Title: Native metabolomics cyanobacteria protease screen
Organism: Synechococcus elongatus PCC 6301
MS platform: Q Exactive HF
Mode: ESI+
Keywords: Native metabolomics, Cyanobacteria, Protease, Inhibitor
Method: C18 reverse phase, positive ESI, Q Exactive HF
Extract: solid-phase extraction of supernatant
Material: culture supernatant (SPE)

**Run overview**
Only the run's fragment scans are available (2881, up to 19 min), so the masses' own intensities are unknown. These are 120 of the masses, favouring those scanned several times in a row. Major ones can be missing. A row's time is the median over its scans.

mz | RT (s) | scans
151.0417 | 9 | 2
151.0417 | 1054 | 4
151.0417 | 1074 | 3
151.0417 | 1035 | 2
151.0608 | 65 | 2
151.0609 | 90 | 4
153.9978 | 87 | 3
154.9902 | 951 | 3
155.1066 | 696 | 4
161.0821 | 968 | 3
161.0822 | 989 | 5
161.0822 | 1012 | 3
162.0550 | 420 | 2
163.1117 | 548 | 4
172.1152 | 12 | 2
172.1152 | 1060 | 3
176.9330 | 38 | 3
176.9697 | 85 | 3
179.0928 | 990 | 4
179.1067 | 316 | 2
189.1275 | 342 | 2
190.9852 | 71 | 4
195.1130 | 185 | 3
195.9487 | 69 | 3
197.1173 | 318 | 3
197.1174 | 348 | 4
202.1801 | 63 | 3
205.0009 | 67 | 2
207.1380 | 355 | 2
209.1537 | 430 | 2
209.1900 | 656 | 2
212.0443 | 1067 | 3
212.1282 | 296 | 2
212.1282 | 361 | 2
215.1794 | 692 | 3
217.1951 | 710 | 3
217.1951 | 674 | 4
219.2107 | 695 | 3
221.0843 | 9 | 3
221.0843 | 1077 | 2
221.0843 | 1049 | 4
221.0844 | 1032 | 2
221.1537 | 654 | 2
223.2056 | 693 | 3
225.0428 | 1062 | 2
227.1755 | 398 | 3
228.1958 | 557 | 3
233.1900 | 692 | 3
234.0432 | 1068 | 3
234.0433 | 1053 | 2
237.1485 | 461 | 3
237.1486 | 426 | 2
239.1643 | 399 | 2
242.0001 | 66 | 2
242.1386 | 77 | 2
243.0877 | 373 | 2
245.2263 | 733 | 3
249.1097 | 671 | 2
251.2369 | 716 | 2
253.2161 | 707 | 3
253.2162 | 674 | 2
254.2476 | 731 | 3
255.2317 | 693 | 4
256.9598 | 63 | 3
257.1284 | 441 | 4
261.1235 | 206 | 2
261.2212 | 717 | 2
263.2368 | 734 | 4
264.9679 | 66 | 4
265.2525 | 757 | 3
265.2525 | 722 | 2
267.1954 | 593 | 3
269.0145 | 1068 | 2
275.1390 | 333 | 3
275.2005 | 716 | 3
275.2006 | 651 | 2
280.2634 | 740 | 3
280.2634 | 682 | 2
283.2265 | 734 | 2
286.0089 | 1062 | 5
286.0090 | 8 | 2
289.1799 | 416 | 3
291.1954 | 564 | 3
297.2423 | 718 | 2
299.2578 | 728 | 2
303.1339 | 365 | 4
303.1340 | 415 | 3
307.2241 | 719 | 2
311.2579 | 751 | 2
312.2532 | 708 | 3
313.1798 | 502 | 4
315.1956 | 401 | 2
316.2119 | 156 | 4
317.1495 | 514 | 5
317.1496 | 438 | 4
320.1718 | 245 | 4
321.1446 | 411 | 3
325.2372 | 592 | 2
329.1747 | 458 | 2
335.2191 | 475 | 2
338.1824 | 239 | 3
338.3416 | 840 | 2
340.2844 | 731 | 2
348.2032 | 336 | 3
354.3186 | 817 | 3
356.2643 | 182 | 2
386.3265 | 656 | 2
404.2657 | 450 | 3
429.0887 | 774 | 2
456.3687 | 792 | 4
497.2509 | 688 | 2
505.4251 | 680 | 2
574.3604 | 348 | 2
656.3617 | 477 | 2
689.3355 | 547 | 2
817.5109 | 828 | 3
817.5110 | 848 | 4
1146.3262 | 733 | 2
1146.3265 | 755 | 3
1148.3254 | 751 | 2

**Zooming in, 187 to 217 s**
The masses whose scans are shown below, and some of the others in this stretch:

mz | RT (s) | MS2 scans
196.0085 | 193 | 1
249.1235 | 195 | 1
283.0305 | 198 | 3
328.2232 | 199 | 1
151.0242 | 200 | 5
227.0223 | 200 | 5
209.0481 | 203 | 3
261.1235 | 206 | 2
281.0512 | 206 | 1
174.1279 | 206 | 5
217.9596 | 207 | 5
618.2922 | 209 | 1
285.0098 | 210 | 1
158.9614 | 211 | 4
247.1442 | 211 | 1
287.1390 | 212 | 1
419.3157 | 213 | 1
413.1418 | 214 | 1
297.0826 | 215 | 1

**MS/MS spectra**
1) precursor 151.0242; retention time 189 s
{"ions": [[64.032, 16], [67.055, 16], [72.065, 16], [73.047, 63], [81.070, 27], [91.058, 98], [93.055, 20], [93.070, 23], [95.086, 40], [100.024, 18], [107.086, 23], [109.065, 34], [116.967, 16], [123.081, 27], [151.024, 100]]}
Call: Tentative composition C4H7O6+. Possibly formed in the source. Much of the strong signal is not assigned to this ion.

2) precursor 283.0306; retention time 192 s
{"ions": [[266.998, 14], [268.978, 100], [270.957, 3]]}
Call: Likely inorganic or metal-containing ion.

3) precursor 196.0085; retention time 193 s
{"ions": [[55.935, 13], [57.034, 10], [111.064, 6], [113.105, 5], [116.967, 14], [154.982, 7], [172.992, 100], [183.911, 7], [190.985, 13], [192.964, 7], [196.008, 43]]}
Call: Likely inorganic or metal-containing ion.

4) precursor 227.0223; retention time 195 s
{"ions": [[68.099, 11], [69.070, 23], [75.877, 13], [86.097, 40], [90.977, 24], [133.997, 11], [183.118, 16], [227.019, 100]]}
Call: Likely inorganic or metal-containing ion. A better scan would help confirm this.

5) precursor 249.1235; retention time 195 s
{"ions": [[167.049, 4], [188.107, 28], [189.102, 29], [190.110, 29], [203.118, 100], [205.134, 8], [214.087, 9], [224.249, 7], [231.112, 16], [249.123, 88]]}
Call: Assigned ions: 203.118 C12H15N2O+, 189.102 C11H13N2O+, 188.107 C12H14NO+. Ion C13H17N2O3+, likely [M+H]+ of C13H16N2O3; structure open.

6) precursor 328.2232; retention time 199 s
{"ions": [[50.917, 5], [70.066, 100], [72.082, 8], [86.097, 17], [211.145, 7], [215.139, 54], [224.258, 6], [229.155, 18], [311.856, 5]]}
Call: Fragment formulas: 229.155 C11H21N2O3+, 215.139 C10H19N2O3+, 211.145 C11H19N2O2+, 86.097 C5H12N+, 72.082 C4H10N+, 70.066 C4H8N+. Ion C16H30N3O4+, likely [M+H]+ of C16H29N3O4; structure open.
Chance of each structure for C16H29N3O4 [M+H]+: Ile-Pro-Val, CCC(C)C(N)C(=O)N1CCCC1C(=O)NC(C(=O)O)C(C)C: 0.28; Leu-Pro-Val, CC(C)CC(N)C(=O)N1CCCC1C(=O)NC(C(=O)O)C(C)C: 0.10; CCC(C)C(NC(=O)C1CCCN1C(=O)C(N)C(C)C)C(=O)O: 0.03; none of these: 0.59

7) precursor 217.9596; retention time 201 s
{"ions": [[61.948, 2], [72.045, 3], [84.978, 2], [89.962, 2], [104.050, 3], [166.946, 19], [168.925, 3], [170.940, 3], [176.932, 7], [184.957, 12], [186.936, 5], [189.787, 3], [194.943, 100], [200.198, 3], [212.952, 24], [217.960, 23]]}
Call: Likely inorganic or metal-containing ion.

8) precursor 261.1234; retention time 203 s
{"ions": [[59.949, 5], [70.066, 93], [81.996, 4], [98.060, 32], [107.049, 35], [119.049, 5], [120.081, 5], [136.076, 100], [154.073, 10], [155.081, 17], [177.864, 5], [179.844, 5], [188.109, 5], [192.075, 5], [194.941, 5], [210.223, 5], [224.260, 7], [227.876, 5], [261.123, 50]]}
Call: Fragment formulas: 136.076 C8H10NO+, 70.066 C4H8N+. cyclo(tyrosyl-prolyl), C14H16N2O3, [M+H]+, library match (level 2). SMILES O=C1C(Cc2ccc(O)cc2)N=C(O)C2CCCN12. Class: Carboxylic acids and derivatives.

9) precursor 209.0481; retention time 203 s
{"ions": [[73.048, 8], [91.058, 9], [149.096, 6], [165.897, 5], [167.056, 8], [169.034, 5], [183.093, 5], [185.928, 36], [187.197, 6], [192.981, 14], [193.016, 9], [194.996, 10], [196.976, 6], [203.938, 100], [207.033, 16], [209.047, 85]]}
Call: Likely inorganic or metal-containing ion. A better scan would help confirm this.

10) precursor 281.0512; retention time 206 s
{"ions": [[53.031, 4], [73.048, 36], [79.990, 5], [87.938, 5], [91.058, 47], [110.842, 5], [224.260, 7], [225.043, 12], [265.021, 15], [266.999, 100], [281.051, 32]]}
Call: Likely siloxane background ion.

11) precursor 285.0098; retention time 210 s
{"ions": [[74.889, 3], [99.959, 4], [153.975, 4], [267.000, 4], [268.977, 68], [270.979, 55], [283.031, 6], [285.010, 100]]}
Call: Likely inorganic or metal-containing ion.

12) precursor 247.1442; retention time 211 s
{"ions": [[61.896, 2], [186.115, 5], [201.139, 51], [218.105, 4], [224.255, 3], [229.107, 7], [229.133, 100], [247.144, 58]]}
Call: Peaks explained: 229.133 C14H17N2O+, 201.139 C13H17N2+. Composition C14H19N2O2+; not identified further.

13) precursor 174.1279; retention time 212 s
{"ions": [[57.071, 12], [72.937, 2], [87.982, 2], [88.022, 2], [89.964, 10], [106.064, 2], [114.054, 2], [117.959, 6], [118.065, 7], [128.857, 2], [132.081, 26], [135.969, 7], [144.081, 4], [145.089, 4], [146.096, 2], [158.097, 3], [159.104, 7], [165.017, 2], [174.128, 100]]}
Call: Fragment formulas: 158.097 C11H12N+, 146.096 C10H12N+, 144.081 C10H10N+, 132.081 C9H10N+, 118.065 C8H8N+, 57.071 C4H9+. Tentatively 2,2,4-Trimethyl-1,2-dihydroquinoline, CC1=CC(C)(C)Nc2ccccc21 (C12H15N, [M+H]+).
Chance of each structure for C12H15N [M+H]+: 2,2,4-Trimethyl-1,2-dihydroquinoline, CC1=CC(C)(C)Nc2ccccc21: 0.63; 3-tert-butyl-1H-indole, CC(C)(C)c1c[nH]c2ccccc12: 0.06; 2-tert-butyl-3H-indole, CC(C)(C)C1=Nc2ccccc2C1: 0.04; none of these: 0.27

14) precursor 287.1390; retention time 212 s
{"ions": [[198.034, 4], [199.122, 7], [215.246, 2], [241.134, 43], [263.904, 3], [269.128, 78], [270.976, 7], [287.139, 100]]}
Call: Ion C16H19N2O3+, likely [M+H]+ of C16H18N2O3; structure open.

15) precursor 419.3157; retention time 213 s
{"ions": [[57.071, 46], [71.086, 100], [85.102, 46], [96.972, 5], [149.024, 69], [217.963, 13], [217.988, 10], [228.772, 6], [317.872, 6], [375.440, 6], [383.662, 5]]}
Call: Candidate ion formulas, none certain: C26H43O4+, score 0.88. If right, neutral C26H42O4, [M+H]+. Under C26H43O4+: fragments: 149.024 C8H5O3+, 85.102 C6H13+, 71.086 C5H11+, 57.071 C4H9+.

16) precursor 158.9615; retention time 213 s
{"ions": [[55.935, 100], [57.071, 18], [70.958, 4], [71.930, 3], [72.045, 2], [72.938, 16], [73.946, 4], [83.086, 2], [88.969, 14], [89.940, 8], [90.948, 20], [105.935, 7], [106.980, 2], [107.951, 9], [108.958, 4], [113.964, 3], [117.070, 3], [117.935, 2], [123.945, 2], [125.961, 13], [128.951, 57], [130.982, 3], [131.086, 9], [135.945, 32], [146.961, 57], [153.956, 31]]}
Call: Likely salt cluster ion.

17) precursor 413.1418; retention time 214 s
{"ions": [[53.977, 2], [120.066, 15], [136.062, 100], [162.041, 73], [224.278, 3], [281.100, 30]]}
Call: Assigned product ions: 136.062 C5H6N5+, 120.066 C4H10NO3+. Likely N6-Threonylcarbamoyladenosine, CC(O)C(NC(=O)Nc1ncnc2c1ncn2C1OC(CO)C(O)C1O)C(=O)O (C15H20N6O8, [M+H]+). Likely class: Purine nucleosides.
Chance of each structure for C15H20N6O8 [M+H]+: N6-Threonylcarbamoyladenosine, CC(O)C(NC(=O)Nc1ncnc2c1ncn2C1OC(CO)C(O)C1O)C(=O)O: 0.76; none of these: 0.24

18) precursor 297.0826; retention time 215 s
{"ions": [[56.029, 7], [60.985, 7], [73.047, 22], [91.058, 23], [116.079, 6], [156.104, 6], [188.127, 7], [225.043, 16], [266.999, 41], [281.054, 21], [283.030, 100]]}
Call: Likely iron adduct ion: FeC10H25O4S+.

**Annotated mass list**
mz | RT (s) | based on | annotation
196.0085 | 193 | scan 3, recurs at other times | probably an inorganic or metal-containing ion (perhaps background, or a peak's tail)
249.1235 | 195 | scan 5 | probably C13H16N2O3 [M+H]+
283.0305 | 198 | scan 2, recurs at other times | probably an inorganic or metal-containing ion (perhaps background, or a peak's tail)
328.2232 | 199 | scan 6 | probably C16H29N3O4 [M+H]+
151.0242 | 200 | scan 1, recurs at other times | tentatively C4H7O6+ (the spectrum may be mixed) (perhaps background, or a peak's tail)
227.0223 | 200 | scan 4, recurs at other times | probably an inorganic or metal-containing ion (perhaps background, or a peak's tail)
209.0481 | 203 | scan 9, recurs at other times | probably an inorganic or metal-containing ion (perhaps background, or a peak's tail)
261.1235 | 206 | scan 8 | putatively cyclo(tyrosyl-prolyl), C14H16N2O3 [M+H]+
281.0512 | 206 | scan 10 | probably a siloxane background ion
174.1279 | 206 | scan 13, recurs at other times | tentatively 2,2,4-Trimethyl-1,2-dihydroquinoline, C12H15N [M+H]+, usually a lab contaminant (perhaps background, or a peak's tail)
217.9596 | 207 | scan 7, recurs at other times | probably an inorganic or metal-containing ion (perhaps background, or a peak's tail)
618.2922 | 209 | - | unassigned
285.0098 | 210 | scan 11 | probably an inorganic or metal-containing ion
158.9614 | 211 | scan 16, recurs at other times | probably a salt cluster ion (perhaps background, or a peak's tail)
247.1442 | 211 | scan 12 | C14H19N2O2+
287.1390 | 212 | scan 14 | probably C16H18N2O3 [M+H]+
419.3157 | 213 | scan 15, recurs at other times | unassigned (perhaps background, or a peak's tail)
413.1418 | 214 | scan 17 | likely N6-Threonylcarbamoyladenosine, C15H20N6O8 [M+H]+
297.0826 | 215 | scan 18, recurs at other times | probably an iron adduct ion (perhaps background, or a peak's tail)